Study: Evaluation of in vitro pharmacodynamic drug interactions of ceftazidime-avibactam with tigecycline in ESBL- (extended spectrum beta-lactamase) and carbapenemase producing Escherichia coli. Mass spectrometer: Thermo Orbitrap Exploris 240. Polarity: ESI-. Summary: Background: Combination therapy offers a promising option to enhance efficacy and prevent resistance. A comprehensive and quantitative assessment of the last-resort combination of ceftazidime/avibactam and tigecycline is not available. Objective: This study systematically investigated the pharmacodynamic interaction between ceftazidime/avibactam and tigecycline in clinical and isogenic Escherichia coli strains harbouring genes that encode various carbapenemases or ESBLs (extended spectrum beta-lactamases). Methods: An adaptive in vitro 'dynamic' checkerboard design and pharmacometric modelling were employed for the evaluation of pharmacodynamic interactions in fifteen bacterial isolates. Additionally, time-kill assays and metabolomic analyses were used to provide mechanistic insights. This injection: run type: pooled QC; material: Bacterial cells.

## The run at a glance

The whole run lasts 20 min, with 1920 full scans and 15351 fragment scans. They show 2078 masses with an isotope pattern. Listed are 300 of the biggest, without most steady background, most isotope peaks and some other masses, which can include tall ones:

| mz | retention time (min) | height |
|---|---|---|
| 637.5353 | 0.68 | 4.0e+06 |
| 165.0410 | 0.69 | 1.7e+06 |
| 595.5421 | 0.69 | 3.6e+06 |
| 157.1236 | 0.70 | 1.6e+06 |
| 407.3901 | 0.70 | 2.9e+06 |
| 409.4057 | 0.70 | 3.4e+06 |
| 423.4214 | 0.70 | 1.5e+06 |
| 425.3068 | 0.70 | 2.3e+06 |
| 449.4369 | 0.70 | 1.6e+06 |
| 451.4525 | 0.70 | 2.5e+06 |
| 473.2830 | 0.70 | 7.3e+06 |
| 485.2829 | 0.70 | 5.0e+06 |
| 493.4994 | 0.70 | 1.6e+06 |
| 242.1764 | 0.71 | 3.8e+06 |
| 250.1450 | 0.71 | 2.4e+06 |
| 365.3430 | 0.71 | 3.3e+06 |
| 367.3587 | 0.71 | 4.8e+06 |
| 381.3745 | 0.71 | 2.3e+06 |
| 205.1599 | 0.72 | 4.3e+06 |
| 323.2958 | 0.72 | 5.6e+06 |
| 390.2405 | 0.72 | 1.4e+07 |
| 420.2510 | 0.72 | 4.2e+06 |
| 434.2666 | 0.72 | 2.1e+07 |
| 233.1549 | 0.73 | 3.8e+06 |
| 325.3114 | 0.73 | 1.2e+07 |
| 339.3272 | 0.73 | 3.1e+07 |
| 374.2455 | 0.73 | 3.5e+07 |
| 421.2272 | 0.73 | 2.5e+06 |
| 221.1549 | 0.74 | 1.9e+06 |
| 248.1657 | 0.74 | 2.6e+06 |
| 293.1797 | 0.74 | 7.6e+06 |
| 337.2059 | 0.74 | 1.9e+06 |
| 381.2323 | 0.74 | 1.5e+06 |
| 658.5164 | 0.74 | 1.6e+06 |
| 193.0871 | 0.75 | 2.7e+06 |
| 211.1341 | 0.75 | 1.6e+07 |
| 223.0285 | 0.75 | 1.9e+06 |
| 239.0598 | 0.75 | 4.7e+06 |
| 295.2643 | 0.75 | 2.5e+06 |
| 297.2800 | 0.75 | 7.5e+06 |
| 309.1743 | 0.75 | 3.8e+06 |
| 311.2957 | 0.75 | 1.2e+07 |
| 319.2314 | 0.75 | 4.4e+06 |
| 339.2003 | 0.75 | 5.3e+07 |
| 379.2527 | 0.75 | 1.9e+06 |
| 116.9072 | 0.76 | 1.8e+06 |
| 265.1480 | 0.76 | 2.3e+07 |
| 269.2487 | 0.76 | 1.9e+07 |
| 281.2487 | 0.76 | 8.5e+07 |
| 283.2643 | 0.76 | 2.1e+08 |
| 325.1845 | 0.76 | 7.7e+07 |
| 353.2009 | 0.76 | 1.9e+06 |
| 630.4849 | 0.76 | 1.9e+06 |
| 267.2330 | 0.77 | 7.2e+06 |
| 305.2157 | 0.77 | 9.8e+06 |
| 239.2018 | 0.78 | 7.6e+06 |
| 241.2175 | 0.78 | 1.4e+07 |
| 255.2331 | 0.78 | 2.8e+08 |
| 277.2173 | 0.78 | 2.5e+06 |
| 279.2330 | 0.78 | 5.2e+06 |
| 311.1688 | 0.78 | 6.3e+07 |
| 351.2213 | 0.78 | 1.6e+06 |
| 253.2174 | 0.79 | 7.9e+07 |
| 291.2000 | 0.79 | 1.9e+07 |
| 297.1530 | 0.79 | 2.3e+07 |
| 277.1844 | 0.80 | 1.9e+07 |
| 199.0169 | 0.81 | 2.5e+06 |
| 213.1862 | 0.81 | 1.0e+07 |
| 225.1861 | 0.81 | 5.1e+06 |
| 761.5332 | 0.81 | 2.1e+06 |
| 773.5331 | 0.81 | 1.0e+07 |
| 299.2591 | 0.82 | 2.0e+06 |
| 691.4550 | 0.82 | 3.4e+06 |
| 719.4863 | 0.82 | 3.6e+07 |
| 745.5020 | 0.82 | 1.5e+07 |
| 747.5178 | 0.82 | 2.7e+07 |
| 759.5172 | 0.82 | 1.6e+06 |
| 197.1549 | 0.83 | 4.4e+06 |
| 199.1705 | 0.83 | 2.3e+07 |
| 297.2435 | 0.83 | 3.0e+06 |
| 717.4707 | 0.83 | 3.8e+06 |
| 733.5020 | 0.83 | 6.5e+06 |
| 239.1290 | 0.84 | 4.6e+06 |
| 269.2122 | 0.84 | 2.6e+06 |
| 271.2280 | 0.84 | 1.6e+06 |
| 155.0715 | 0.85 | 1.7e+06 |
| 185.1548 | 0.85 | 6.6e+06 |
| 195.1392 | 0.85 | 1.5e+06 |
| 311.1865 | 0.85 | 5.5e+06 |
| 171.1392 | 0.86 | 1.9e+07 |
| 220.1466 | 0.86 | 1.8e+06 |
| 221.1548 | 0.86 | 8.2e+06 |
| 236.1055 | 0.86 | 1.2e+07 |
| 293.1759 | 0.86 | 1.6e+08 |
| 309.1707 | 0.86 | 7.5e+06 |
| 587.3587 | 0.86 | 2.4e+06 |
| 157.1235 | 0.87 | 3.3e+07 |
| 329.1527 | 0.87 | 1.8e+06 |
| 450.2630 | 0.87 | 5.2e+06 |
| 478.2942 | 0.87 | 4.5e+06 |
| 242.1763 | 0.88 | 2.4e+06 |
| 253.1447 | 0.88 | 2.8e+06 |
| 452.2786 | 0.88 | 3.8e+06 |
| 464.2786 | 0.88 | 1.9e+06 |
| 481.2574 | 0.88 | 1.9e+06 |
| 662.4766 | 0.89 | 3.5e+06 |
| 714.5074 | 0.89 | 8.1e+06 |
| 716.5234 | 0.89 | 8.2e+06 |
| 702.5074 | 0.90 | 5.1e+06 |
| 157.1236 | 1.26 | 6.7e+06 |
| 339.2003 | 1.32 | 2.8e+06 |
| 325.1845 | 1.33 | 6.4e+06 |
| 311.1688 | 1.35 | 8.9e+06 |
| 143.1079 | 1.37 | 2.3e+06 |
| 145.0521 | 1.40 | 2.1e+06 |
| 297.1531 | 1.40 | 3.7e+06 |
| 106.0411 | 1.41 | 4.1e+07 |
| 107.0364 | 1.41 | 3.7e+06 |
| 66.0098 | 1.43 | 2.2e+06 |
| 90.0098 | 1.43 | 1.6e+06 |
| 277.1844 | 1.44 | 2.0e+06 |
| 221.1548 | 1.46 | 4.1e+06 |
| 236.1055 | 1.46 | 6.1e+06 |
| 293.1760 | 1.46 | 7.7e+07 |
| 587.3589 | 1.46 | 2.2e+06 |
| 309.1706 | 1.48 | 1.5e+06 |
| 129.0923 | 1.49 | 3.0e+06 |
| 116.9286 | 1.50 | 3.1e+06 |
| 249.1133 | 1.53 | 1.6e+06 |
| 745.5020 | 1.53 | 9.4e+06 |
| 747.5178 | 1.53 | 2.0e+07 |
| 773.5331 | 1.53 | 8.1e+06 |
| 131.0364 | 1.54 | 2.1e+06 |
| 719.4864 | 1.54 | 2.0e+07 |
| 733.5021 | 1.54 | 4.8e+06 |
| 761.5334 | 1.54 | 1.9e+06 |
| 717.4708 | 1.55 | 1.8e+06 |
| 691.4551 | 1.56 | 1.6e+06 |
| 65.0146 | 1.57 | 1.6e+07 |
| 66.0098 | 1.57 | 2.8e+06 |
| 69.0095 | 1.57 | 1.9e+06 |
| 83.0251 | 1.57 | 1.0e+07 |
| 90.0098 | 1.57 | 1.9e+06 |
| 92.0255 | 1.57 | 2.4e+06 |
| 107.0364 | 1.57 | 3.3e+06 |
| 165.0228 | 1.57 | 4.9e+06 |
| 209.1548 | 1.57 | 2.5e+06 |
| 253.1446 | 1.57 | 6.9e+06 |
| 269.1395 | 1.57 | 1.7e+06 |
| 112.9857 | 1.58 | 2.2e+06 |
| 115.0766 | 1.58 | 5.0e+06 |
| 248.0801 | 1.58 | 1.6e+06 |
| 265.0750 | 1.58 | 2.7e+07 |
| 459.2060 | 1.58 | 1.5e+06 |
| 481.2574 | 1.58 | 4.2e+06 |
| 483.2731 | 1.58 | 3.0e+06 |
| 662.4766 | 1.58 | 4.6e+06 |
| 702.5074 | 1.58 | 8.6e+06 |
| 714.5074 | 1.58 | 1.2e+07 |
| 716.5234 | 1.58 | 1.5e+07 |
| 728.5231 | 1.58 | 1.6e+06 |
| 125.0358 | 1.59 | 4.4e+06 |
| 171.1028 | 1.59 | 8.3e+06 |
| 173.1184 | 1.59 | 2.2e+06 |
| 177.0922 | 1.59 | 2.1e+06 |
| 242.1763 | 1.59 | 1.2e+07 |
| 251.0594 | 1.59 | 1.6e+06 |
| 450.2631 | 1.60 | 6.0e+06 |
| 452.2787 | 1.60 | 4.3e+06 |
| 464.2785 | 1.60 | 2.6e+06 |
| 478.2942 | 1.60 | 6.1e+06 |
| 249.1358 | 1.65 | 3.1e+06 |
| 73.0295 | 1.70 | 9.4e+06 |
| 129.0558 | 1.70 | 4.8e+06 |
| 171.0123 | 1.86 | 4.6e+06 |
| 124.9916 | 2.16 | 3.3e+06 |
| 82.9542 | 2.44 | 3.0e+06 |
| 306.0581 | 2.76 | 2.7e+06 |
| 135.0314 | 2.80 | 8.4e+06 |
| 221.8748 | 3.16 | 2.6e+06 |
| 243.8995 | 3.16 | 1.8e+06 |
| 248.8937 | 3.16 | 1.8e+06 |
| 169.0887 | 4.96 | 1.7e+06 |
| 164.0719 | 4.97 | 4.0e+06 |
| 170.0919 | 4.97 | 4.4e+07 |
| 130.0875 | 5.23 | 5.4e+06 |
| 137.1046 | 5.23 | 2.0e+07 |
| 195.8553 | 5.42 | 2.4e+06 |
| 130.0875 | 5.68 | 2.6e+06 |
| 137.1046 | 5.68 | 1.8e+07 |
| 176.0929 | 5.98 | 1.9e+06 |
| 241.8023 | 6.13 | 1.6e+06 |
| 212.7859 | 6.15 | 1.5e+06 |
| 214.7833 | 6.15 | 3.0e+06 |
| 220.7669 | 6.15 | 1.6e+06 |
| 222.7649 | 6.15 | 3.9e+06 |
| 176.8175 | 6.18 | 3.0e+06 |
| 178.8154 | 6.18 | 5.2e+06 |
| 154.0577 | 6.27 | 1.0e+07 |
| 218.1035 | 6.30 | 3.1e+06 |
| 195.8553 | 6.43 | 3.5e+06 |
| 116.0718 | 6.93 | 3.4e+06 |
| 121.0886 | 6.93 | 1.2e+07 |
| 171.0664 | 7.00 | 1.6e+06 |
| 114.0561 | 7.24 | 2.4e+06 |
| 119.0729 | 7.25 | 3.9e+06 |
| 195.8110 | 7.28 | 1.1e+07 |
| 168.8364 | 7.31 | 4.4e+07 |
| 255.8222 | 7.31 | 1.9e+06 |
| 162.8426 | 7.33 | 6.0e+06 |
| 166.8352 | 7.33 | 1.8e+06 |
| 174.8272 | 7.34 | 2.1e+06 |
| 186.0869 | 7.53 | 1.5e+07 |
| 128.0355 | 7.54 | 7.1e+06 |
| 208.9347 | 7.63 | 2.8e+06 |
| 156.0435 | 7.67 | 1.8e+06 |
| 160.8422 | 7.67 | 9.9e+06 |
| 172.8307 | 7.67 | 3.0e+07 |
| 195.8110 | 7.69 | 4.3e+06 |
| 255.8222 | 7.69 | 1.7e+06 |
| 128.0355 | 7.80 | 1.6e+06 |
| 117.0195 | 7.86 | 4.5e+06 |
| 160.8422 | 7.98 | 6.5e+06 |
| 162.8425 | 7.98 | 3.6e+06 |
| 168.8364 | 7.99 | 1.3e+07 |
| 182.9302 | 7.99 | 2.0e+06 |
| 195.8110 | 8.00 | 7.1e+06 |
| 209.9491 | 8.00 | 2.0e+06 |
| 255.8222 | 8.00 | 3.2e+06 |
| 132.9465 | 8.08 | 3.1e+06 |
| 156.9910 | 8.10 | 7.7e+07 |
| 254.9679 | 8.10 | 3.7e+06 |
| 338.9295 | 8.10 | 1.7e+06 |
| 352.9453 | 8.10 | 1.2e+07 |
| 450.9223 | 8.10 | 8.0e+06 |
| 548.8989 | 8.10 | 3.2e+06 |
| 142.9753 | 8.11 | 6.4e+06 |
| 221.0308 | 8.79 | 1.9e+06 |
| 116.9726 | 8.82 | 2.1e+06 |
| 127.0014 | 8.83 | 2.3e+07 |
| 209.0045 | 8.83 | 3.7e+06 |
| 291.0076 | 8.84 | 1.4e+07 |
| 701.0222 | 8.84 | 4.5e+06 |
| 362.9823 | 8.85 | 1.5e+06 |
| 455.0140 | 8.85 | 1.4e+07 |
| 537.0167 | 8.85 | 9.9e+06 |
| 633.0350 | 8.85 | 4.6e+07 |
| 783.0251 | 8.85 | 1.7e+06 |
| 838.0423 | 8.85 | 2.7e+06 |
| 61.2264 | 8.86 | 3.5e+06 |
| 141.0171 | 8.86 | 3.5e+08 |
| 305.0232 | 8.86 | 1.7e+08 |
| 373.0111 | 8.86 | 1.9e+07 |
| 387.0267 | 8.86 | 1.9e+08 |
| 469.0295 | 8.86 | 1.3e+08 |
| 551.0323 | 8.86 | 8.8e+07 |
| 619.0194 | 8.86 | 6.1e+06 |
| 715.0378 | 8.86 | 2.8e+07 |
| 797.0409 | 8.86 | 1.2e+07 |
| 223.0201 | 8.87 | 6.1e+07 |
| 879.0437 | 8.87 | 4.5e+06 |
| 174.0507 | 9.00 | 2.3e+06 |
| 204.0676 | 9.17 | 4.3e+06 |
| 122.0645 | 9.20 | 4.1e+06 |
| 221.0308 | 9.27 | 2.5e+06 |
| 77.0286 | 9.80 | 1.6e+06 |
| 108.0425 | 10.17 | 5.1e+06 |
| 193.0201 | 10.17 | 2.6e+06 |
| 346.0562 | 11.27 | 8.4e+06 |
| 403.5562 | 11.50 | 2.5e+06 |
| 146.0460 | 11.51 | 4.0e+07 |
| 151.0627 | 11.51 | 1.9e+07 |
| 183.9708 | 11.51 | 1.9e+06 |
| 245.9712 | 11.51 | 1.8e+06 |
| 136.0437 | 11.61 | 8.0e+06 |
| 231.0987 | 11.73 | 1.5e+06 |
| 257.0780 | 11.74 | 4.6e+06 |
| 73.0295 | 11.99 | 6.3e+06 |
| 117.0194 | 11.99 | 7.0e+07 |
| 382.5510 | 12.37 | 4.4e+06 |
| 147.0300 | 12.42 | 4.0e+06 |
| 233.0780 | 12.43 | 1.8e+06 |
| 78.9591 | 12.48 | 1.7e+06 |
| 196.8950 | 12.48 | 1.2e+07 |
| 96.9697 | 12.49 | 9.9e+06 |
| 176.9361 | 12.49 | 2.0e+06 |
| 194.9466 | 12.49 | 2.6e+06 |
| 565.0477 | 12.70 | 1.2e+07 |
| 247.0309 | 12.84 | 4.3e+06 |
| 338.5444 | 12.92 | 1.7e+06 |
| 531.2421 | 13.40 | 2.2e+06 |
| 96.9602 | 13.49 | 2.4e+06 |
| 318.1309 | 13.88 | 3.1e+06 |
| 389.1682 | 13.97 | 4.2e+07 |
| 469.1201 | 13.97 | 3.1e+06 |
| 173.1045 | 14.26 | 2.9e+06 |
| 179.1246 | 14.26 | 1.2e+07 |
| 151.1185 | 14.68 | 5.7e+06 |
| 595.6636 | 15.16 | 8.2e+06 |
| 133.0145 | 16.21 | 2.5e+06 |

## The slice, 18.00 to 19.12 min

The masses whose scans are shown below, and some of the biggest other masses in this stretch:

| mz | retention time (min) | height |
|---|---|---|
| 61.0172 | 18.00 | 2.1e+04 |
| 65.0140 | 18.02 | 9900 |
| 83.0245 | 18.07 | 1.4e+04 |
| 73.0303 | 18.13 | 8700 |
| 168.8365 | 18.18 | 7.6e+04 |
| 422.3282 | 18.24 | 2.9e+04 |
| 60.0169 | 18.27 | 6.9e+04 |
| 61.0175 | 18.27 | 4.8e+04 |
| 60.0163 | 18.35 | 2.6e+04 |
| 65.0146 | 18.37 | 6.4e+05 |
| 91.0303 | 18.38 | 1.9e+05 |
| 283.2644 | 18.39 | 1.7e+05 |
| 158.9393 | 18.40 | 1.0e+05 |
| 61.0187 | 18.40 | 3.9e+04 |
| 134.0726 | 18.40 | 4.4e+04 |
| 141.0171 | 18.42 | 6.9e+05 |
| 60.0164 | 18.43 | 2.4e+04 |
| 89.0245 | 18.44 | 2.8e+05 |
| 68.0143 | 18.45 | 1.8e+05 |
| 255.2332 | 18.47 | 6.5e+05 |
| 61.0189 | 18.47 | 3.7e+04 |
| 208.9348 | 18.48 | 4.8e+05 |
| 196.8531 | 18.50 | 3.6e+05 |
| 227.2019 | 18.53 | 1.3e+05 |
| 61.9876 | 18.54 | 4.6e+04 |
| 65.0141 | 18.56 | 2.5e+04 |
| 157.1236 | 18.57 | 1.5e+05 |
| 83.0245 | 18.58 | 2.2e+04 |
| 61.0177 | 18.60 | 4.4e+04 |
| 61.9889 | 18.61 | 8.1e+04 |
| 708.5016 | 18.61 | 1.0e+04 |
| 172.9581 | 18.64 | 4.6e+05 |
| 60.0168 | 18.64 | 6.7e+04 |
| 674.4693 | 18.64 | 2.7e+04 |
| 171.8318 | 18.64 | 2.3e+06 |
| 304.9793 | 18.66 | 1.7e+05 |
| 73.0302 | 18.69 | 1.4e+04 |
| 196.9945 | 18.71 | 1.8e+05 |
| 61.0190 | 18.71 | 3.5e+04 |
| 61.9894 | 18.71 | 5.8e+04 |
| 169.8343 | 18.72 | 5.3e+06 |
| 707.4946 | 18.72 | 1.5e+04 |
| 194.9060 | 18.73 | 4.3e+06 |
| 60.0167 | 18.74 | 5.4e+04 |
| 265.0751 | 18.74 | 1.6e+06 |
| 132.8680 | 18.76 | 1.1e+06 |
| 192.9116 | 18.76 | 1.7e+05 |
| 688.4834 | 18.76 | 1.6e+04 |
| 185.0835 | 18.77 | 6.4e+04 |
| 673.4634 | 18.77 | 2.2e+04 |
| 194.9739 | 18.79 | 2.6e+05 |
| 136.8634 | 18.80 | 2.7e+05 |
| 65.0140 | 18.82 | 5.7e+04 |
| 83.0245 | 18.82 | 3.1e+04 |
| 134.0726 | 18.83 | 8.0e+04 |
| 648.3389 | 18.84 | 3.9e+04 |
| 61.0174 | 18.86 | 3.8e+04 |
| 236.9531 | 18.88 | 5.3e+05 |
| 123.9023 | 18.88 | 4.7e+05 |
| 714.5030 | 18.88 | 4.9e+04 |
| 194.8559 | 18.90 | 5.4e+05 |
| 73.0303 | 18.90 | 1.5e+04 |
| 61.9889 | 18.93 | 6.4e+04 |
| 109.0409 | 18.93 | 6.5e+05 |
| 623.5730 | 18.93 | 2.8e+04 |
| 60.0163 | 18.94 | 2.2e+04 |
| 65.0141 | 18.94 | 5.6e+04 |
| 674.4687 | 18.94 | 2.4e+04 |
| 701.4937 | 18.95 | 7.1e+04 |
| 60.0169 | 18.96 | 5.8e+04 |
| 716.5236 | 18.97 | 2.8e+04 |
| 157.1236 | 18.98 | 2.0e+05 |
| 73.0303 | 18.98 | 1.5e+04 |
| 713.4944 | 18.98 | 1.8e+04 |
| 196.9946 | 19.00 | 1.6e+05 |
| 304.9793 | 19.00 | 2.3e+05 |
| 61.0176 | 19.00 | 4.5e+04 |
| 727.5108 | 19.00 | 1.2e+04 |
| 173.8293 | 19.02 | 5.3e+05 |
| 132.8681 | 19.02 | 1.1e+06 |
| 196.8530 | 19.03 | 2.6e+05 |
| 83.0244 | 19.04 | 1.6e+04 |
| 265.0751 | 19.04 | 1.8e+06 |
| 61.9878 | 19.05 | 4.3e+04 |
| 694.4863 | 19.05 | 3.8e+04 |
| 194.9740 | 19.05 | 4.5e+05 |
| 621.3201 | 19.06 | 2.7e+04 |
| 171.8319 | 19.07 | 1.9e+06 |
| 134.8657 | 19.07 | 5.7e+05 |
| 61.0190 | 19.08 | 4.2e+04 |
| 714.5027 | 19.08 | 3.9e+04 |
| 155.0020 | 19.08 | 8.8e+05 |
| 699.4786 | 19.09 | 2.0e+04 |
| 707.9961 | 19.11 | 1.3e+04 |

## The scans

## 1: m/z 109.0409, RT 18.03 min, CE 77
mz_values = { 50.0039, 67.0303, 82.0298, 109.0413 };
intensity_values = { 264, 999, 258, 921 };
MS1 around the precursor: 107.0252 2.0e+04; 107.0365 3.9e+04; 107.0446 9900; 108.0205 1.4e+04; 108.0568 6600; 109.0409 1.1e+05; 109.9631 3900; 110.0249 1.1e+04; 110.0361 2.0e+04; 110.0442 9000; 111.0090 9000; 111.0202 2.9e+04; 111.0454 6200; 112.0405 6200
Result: Assigned product ions: 82.0298 C4H4NO-, 67.0303 C3H3N2-, 50.0039 C3N-. Ion C5H5N2O-, likely [M-H]- of C5H6N2O; structure open. Estimated probability 0.99.
Candidates for C5H6N2O [M-H]-, with the chance of each:
N-[(Z)-2-cyanoethenyl]acetamide, CC(=O)NC=CC#N (31%)
N-(1-cyanoethenyl)acetamide, C=C(C#N)NC(C)=O (12%)
1-Acetylimidazole, CC(=O)n1ccnc1 (4%)
none of these (53%)

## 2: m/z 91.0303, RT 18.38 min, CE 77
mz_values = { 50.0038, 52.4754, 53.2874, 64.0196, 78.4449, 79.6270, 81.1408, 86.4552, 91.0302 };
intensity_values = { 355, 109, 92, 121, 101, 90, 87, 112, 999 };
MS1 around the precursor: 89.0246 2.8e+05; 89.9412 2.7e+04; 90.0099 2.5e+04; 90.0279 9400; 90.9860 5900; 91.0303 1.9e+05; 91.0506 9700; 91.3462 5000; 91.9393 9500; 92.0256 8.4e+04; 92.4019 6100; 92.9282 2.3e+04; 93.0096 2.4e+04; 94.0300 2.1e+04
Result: Mass differences fit HCN to 64.0196. Ion C5H3N2-, likely [M-H]- of C5H4N2; structure open.

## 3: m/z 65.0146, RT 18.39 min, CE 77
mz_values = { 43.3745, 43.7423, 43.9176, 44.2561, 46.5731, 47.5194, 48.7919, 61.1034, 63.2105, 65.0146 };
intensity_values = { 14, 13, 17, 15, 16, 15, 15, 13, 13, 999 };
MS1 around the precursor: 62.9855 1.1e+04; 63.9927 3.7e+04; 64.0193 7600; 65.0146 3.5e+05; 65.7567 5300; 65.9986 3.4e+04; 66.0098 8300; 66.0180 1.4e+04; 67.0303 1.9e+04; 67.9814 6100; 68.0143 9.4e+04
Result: The ion is C3HN2-. This scan alone may not settle the call.

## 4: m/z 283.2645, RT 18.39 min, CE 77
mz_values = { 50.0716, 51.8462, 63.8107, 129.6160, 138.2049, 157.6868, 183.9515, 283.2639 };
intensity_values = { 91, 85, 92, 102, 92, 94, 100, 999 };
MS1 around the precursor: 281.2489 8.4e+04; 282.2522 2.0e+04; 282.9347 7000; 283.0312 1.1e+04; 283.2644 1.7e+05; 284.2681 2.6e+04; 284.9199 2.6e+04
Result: The ion is C18H35O2-. This scan alone may not settle the call.

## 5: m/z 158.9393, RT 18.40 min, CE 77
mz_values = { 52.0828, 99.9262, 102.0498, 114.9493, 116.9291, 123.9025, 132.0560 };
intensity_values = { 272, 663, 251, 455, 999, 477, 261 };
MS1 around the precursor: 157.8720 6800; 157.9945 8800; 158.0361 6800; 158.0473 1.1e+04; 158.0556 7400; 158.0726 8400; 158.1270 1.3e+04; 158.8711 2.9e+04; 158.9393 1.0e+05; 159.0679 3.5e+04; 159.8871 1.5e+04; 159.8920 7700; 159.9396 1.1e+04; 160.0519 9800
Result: Likely inorganic or metal-containing ion. Estimated probability 0.80.

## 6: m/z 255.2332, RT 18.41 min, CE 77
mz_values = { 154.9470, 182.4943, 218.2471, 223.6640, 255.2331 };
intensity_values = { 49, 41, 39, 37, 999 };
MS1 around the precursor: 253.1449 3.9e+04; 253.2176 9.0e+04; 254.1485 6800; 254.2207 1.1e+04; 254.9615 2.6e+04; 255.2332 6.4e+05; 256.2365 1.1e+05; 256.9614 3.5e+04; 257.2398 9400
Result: The ion is C16H31O2-. This scan alone may not settle the call.

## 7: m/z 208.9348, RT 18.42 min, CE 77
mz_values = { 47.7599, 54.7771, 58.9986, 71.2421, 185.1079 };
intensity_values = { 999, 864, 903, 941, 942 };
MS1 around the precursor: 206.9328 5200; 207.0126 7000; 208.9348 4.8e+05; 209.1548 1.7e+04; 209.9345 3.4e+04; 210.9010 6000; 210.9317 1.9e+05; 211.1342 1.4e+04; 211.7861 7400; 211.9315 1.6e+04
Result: Best ion formula, uncertain: C2H6ClO5S2-. This ion alone may not settle the call. Some main peaks are unassigned, so the spectrum may be mixed.

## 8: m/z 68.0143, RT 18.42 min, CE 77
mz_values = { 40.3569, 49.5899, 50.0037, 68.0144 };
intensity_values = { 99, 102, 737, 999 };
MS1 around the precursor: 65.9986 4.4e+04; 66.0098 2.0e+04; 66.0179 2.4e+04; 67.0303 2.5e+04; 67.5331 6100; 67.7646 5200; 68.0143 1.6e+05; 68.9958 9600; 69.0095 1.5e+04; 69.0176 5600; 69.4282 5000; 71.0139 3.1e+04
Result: Mass differences fit H2O to 50.0037. Ion C3H2NO-, likely [M-H]- of C3H3NO; structure open. This scan alone may not settle the call. Estimated probability 0.86.

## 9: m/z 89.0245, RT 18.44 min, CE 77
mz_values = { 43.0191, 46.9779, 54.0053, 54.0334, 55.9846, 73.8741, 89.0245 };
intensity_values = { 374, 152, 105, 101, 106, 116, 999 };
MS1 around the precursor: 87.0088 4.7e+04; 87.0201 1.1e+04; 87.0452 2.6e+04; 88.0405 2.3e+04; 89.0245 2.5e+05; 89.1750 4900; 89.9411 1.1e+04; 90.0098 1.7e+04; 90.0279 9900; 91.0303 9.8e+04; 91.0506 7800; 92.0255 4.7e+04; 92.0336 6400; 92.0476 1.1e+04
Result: Mass differences fit CH2O2 to 43.0191. The ion is C3H5O3-.

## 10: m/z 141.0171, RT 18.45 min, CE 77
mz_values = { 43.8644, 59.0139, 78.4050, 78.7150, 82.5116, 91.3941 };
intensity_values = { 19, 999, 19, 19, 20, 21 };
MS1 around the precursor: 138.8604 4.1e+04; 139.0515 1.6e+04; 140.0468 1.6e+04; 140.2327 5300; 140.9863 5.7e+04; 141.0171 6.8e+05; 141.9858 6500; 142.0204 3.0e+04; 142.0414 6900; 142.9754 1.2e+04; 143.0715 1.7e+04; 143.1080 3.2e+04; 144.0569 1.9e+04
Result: Best ion formula, uncertain: C4H6NaO4-. This ion alone may not settle the call. Estimated probability 0.84.

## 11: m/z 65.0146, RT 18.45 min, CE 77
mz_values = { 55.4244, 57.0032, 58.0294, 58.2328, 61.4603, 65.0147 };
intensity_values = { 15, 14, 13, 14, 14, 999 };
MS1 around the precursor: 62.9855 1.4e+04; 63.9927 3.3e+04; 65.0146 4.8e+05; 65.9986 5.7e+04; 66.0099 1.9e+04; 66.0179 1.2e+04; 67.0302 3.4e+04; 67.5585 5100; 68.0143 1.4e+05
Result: The ion is C3HN2-. This scan alone may not settle the call.

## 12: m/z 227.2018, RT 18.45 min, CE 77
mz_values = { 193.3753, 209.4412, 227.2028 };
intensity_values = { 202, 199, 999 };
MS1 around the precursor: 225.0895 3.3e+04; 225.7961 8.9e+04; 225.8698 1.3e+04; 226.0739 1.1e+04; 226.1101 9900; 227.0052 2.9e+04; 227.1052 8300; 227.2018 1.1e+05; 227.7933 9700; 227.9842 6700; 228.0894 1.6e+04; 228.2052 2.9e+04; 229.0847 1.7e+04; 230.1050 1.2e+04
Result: Best ion formula, uncertain: C14H27O2-. This scan alone may not settle the call.

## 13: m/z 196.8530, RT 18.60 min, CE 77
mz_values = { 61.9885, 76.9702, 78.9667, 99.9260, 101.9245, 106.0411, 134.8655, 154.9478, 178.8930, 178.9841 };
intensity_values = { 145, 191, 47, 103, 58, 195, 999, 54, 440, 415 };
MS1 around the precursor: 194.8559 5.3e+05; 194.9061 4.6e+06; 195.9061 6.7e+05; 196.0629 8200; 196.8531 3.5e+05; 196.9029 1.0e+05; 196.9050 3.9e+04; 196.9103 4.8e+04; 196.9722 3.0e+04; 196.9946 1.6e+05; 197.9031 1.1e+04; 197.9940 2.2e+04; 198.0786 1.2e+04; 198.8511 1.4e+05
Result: Likely inorganic or metal-containing ion. Estimated probability 0.80. The spectrum may be mixed.

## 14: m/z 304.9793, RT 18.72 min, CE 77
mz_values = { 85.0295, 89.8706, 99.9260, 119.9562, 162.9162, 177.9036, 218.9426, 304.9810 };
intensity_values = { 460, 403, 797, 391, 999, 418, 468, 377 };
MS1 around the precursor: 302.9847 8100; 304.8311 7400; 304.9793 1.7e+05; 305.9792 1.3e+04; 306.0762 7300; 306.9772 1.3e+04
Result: Likely inorganic or metal-containing ion. Estimated probability 0.80.

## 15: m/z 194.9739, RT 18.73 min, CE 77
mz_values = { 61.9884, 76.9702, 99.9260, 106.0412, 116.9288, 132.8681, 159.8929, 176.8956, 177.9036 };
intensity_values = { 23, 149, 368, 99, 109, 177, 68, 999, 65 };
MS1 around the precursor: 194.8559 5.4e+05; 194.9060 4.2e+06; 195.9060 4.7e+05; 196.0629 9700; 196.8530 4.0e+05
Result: Likely inorganic or metal-containing ion. Estimated probability 0.80. The spectrum may be mixed.

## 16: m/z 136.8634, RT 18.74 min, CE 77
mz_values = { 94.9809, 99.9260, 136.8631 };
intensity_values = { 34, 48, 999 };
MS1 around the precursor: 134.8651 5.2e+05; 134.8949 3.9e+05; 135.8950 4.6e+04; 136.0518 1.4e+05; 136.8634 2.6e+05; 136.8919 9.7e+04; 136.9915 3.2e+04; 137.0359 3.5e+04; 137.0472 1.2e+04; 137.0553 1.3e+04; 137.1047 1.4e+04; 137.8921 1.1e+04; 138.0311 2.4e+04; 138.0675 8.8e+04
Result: Likely inorganic or metal-containing ion. This scan alone may not settle the call. Estimated probability 0.78.

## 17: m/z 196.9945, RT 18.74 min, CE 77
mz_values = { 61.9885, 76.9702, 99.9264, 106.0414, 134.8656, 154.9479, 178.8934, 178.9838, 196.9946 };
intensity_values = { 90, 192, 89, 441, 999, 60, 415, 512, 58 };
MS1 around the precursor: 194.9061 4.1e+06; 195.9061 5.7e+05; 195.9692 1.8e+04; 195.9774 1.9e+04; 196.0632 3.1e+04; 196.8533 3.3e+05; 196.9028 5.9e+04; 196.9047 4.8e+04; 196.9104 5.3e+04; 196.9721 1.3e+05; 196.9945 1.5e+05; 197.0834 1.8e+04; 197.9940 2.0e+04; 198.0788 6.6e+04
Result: Likely inorganic or metal-containing ion. Estimated probability 0.80. The spectrum may be mixed.

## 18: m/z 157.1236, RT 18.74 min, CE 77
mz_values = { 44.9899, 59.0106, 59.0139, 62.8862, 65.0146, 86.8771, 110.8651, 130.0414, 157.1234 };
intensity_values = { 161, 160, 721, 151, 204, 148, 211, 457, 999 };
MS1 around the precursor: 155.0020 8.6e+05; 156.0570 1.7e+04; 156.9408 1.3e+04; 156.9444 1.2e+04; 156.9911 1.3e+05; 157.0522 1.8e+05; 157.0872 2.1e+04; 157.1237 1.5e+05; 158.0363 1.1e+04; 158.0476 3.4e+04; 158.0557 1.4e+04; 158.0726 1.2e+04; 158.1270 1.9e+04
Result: Ion C9H17O2-, likely [M-H]- of C9H18O2; structure open. The spectrum may be mixed.

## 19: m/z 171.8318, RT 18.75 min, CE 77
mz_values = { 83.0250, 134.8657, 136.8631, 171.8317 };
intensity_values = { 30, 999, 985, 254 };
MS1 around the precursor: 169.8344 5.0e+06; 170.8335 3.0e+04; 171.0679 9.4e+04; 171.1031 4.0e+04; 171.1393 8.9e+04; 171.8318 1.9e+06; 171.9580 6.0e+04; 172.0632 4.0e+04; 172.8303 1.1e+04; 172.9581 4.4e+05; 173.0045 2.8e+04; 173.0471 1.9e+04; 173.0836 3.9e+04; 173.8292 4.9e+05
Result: Likely inorganic or metal-containing ion. This scan alone may not settle the call. Estimated probability 0.78.

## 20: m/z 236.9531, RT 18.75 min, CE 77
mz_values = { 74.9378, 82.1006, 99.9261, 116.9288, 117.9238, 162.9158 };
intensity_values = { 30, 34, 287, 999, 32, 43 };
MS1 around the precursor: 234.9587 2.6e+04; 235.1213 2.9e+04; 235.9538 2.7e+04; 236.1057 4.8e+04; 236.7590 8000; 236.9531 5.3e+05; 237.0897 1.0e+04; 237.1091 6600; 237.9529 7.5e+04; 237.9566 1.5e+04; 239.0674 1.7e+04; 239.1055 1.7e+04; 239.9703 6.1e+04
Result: Likely metal adduct ion. Estimated probability 0.53.

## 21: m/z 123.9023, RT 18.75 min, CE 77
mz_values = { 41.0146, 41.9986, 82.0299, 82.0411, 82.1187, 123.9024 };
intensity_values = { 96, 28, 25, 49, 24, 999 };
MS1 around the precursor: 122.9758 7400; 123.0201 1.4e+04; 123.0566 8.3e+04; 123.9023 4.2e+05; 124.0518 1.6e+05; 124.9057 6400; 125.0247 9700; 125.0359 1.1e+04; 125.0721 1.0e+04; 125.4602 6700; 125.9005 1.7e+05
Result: No formula scored well. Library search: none.

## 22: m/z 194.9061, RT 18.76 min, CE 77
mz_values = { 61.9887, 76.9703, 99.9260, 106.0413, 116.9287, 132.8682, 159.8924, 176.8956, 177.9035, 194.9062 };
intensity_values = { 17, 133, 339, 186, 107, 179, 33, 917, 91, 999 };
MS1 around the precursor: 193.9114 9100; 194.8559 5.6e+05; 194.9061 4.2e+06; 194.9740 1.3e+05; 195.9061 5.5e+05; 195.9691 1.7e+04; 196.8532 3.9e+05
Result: Likely inorganic or metal-containing ion. Estimated probability 0.80.

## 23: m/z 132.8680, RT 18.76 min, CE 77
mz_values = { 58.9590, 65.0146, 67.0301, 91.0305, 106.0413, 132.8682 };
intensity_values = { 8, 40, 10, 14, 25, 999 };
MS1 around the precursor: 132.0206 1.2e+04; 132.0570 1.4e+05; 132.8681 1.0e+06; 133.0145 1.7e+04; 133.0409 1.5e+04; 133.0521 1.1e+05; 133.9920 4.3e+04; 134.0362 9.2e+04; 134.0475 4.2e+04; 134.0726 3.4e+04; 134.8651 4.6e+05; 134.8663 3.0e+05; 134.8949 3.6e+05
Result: No formula scored well. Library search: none.

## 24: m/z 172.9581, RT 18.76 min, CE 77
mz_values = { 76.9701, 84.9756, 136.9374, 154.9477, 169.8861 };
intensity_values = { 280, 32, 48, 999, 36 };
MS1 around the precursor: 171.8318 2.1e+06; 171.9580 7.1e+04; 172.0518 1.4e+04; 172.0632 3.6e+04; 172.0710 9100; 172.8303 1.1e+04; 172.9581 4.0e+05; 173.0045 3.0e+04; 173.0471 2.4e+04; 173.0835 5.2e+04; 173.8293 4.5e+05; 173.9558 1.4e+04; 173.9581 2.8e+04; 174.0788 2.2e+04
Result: Mass differences fit H2O to 154.9477. Best ion formula, uncertain: C2H5O5S2-. This scan alone may not settle the call. Estimated probability 0.87.

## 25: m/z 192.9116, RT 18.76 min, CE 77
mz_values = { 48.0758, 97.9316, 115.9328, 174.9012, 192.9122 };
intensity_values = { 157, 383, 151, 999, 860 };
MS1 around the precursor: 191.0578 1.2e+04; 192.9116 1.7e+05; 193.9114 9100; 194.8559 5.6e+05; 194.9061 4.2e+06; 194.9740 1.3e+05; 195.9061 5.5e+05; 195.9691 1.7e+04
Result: Likely inorganic or metal-containing ion. Estimated probability 0.65.

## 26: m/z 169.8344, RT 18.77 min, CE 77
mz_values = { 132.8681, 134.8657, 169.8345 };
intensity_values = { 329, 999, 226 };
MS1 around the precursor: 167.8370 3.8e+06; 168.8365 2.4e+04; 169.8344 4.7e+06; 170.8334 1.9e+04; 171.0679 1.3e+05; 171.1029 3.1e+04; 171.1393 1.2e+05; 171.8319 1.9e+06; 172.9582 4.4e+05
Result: Likely inorganic or metal-containing ion. This scan alone may not settle the call. Estimated probability 0.77.

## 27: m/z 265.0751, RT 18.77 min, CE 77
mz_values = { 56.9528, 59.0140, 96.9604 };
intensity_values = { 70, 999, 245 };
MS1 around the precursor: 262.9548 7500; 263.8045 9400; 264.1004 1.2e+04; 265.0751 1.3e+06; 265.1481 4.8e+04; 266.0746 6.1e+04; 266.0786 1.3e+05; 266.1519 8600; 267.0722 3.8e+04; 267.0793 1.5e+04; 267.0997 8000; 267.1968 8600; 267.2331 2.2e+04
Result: Assigned ions: 96.9604 HO4S-, 59.0140 C2H3O2-. Ion C10H17O6S-, likely [M-H]- of C10H18O6S; structure open. Estimated probability 0.73.

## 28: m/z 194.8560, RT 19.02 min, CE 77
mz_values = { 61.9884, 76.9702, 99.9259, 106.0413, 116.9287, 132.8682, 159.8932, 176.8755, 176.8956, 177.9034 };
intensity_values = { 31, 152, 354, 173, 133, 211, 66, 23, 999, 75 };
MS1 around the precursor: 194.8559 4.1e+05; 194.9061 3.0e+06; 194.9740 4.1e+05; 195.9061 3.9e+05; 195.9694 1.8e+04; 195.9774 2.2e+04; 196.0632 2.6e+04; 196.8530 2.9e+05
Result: Likely inorganic or metal-containing ion. Estimated probability 0.80. The spectrum may be mixed.

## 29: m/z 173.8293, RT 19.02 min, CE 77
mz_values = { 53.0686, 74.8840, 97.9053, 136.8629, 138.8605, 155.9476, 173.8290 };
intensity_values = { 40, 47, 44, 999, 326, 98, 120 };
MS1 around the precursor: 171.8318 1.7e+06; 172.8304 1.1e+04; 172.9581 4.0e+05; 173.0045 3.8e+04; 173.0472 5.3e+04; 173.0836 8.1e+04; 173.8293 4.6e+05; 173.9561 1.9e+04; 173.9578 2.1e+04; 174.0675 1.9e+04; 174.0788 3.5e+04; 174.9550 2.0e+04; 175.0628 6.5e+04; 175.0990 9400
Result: Likely inorganic or metal-containing ion. Estimated probability 0.80.

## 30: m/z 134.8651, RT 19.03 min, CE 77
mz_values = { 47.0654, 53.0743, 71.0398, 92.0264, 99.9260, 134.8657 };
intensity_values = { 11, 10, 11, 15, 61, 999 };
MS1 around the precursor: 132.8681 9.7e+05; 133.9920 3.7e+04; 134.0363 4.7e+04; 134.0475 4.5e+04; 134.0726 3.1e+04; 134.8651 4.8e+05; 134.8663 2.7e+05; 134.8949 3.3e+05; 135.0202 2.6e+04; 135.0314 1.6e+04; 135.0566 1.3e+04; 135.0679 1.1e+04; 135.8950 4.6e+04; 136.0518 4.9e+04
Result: Likely inorganic or metal-containing ion. This scan alone may not settle the call. Estimated probability 0.78. The spectrum may be mixed.

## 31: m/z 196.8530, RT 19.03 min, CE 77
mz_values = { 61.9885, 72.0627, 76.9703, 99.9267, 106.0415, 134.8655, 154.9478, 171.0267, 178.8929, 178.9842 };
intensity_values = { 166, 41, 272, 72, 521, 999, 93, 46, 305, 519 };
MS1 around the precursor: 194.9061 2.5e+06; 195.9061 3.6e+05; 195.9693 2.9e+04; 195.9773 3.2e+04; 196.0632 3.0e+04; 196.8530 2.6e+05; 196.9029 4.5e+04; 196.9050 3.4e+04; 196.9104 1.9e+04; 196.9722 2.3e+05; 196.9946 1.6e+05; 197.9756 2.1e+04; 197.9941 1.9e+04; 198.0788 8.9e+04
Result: Likely inorganic or metal-containing ion. Estimated probability 0.80. The spectrum may be mixed.

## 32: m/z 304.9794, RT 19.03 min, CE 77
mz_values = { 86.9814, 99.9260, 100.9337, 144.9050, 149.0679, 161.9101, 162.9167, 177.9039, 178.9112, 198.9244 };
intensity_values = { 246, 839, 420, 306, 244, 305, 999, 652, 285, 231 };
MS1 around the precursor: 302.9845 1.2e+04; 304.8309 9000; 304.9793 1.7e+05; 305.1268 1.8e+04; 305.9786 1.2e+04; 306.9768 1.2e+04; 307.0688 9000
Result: Likely inorganic or metal-containing ion. Estimated probability 0.80.

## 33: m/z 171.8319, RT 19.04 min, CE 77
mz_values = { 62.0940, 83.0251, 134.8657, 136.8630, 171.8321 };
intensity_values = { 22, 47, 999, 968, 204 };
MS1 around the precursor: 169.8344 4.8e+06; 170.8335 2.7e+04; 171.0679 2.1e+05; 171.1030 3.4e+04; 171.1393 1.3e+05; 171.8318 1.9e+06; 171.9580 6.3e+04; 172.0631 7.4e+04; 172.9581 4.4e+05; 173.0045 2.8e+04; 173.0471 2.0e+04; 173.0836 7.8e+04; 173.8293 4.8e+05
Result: Likely inorganic or metal-containing ion. This scan alone may not settle the call. Estimated probability 0.78.

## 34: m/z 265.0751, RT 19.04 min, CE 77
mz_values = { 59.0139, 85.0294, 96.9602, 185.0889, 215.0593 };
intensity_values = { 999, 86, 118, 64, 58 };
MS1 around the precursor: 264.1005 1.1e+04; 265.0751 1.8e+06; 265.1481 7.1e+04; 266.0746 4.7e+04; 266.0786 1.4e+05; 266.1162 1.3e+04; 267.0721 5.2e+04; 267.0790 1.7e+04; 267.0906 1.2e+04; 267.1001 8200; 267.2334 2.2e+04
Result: The ion is C10H17O6S-. This scan alone may not settle the call. Estimated probability 0.91.

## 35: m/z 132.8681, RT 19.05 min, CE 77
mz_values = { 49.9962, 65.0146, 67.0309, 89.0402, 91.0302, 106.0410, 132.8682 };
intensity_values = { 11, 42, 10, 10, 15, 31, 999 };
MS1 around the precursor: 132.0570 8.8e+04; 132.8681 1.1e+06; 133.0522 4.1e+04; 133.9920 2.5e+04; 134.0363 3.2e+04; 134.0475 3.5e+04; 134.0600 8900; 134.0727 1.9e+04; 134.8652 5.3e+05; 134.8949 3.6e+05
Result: No formula scored well. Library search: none.

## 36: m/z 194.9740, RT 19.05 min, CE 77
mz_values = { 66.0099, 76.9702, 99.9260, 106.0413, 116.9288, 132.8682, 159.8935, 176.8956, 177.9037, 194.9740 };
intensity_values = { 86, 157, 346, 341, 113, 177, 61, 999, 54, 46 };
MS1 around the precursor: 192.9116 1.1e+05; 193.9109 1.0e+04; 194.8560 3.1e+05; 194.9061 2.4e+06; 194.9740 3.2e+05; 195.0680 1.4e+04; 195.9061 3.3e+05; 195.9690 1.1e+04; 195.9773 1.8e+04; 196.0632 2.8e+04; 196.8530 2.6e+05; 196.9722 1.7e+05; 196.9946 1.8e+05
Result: Likely inorganic or metal-containing ion. Estimated probability 0.80. The spectrum may be mixed.

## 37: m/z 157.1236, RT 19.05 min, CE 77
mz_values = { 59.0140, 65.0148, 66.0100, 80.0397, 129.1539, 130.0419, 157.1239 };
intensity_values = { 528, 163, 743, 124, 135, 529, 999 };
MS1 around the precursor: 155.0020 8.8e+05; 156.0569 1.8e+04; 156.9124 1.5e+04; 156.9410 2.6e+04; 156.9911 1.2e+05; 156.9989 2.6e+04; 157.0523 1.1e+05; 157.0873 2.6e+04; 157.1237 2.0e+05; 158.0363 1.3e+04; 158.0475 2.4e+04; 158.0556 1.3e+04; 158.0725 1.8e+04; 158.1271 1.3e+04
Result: Ion C9H17O2-, likely [M-H]- of C9H18O2; structure open. The spectrum may be mixed.

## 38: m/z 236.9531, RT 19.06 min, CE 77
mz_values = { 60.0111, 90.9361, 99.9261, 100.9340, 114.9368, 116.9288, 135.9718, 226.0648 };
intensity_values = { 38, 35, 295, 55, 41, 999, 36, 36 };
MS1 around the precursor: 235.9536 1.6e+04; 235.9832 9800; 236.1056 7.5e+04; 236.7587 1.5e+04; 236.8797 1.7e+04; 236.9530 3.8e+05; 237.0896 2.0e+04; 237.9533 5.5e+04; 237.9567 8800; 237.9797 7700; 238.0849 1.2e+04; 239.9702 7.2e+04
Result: Likely inorganic or metal-containing ion. This scan alone may not settle the call. Estimated probability 0.78.

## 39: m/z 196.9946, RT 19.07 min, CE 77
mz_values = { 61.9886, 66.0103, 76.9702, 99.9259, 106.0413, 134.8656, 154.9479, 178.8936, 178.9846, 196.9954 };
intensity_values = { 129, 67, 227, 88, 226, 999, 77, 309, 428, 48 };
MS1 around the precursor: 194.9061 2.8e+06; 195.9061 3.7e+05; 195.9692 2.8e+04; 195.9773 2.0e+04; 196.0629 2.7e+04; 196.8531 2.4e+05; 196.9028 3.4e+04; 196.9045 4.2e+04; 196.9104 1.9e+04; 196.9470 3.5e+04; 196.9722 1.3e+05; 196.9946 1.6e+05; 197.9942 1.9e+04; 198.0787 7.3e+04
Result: Likely inorganic or metal-containing ion. Estimated probability 0.80. The spectrum may be mixed.

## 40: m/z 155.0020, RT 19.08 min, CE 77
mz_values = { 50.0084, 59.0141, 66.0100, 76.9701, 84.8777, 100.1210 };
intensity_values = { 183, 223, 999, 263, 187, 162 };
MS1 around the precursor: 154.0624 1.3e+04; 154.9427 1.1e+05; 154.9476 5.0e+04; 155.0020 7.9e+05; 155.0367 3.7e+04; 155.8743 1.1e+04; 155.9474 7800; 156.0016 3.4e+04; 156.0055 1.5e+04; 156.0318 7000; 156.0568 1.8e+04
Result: Best ion formula, uncertain: C3H7O5S-. This scan alone may not settle the call.

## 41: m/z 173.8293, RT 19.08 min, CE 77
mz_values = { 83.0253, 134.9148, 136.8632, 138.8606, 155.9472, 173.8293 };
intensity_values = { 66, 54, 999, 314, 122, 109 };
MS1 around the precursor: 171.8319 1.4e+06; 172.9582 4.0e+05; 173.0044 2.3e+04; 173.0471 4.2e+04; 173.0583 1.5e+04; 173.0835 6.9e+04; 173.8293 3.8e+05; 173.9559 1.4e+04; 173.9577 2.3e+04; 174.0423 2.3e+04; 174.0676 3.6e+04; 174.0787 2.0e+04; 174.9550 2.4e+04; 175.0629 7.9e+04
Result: Likely inorganic or metal-containing ion. Estimated probability 0.80.

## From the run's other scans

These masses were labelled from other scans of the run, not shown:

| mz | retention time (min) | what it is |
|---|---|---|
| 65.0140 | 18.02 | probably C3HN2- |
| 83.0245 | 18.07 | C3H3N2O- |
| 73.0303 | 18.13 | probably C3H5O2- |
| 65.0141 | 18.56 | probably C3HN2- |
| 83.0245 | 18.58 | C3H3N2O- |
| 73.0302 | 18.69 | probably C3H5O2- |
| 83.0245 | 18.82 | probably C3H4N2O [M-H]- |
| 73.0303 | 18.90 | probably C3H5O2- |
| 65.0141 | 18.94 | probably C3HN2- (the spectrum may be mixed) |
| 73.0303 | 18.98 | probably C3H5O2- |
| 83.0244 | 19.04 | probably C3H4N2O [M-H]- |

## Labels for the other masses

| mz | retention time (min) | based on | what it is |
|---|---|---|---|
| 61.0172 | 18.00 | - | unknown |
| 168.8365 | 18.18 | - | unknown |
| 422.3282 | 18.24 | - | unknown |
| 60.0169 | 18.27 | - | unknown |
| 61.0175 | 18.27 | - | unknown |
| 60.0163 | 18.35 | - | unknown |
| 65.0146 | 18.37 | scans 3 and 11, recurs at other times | probably C3HN2- (perhaps background, or a peak's tail) |
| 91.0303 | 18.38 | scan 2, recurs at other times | probably C5H4N2 [M-H]- (perhaps background, or a peak's tail) |
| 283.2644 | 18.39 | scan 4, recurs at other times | probably C18H35O2- (perhaps background, or a peak's tail) |
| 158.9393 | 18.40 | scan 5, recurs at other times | probably an inorganic or metal-containing ion (perhaps background, or a peak's tail) |
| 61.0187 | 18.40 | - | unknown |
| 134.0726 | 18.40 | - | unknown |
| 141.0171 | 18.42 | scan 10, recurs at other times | tentatively C4H6NaO4- (perhaps background, or a peak's tail) |
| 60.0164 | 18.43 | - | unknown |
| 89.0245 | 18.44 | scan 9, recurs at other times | probably C3H5O3- (perhaps background, or a peak's tail) |
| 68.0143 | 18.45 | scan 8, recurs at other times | probably C3H3NO [M-H]- (perhaps background, or a peak's tail) |
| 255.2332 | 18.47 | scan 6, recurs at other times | probably C16H31O2- (perhaps background, or a peak's tail) |
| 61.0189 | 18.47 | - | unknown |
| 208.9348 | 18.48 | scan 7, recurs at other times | tentatively C2H6ClO5S2- (the spectrum may be mixed) (perhaps background, or a peak's tail) |
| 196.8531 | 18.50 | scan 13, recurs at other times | probably an inorganic or metal-containing ion (perhaps background, or a peak's tail) |
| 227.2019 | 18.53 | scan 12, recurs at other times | tentatively C14H27O2- (perhaps background, or a peak's tail) |
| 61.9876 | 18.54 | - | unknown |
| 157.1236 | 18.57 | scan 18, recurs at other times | probably C9H18O2 [M-H]- (the spectrum may be mixed) (perhaps background, or a peak's tail) |
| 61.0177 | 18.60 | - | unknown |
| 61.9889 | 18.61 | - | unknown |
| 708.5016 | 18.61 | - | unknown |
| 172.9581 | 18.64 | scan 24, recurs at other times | tentatively C2H5O5S2- (perhaps background, or a peak's tail) |
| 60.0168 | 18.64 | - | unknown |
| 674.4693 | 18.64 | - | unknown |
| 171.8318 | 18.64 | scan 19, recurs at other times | probably an inorganic or metal-containing ion (perhaps background, or a peak's tail) |
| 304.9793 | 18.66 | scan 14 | probably an inorganic or metal-containing ion |
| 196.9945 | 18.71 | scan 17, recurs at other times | probably an inorganic or metal-containing ion (perhaps background, or a peak's tail) |
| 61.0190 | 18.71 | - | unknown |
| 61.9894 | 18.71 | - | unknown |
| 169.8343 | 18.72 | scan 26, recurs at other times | probably an inorganic or metal-containing ion (perhaps background, or a peak's tail) |
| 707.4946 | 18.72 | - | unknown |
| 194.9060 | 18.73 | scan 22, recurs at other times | probably an inorganic or metal-containing ion (perhaps background, or a peak's tail) |
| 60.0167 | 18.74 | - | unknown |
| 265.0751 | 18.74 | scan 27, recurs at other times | probably C10H18O6S [M-H]- (perhaps background, or a peak's tail) |
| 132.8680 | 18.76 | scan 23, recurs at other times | unknown (perhaps background, or a peak's tail) |
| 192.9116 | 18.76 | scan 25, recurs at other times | probably an inorganic or metal-containing ion (perhaps background, or a peak's tail) |
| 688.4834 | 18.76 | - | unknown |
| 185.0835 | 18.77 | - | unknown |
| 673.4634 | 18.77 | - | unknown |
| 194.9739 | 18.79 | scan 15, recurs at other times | probably an inorganic or metal-containing ion (perhaps background, or a peak's tail) |
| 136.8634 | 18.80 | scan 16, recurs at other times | probably an inorganic or metal-containing ion (perhaps background, or a peak's tail) |
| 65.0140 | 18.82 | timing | probably [M-H-H2O]- of the molecule that gives 83.0245 (C3H4N2O) |
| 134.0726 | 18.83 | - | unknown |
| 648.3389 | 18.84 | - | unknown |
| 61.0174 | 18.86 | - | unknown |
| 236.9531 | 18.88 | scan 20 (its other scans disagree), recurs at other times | probably a metal adduct ion (perhaps background, or a peak's tail) |
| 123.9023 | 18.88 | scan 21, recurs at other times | unknown (perhaps background, or a peak's tail) |
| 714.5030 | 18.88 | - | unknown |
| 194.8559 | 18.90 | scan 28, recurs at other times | probably an inorganic or metal-containing ion (perhaps background, or a peak's tail) |
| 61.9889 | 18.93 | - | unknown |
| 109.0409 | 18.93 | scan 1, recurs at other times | probably C5H6N2O [M-H]- (perhaps background, or a peak's tail) |
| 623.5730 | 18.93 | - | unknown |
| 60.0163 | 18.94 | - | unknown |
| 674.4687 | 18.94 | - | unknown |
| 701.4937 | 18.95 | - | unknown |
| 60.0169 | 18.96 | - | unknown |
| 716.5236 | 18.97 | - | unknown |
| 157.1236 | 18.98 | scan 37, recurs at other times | probably C9H18O2 [M-H]- (the spectrum may be mixed) (perhaps background, or a peak's tail) |
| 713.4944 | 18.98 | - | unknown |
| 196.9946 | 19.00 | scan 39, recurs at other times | probably an inorganic or metal-containing ion (perhaps background, or a peak's tail) |
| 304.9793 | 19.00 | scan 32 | probably an inorganic or metal-containing ion |
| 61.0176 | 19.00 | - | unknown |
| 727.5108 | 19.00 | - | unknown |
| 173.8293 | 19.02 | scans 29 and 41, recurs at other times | probably an inorganic or metal-containing ion (perhaps background, or a peak's tail) |
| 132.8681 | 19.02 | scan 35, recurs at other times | unknown (perhaps background, or a peak's tail) |
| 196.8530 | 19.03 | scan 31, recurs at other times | probably an inorganic or metal-containing ion (perhaps background, or a peak's tail) |
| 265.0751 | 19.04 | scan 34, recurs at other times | probably C10H17O6S- (perhaps background, or a peak's tail) |
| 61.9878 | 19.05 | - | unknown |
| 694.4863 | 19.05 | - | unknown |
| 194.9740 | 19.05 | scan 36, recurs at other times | probably an inorganic or metal-containing ion (perhaps background, or a peak's tail) |
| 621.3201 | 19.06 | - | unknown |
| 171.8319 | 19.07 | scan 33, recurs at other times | probably an inorganic or metal-containing ion (perhaps background, or a peak's tail) |
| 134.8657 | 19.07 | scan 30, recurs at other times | probably an inorganic or metal-containing ion (perhaps background, or a peak's tail) |
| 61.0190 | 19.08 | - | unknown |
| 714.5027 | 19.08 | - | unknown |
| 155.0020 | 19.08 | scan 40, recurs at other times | tentatively C3H7O5S- (perhaps background, or a peak's tail) |
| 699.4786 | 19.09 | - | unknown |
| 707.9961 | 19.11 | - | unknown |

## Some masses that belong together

- At 18.82 min, 2 masses probably come from one molecule, C3H4N2O: 83.0245 [M-H]- and 65.0140 [M-H-H2O]-.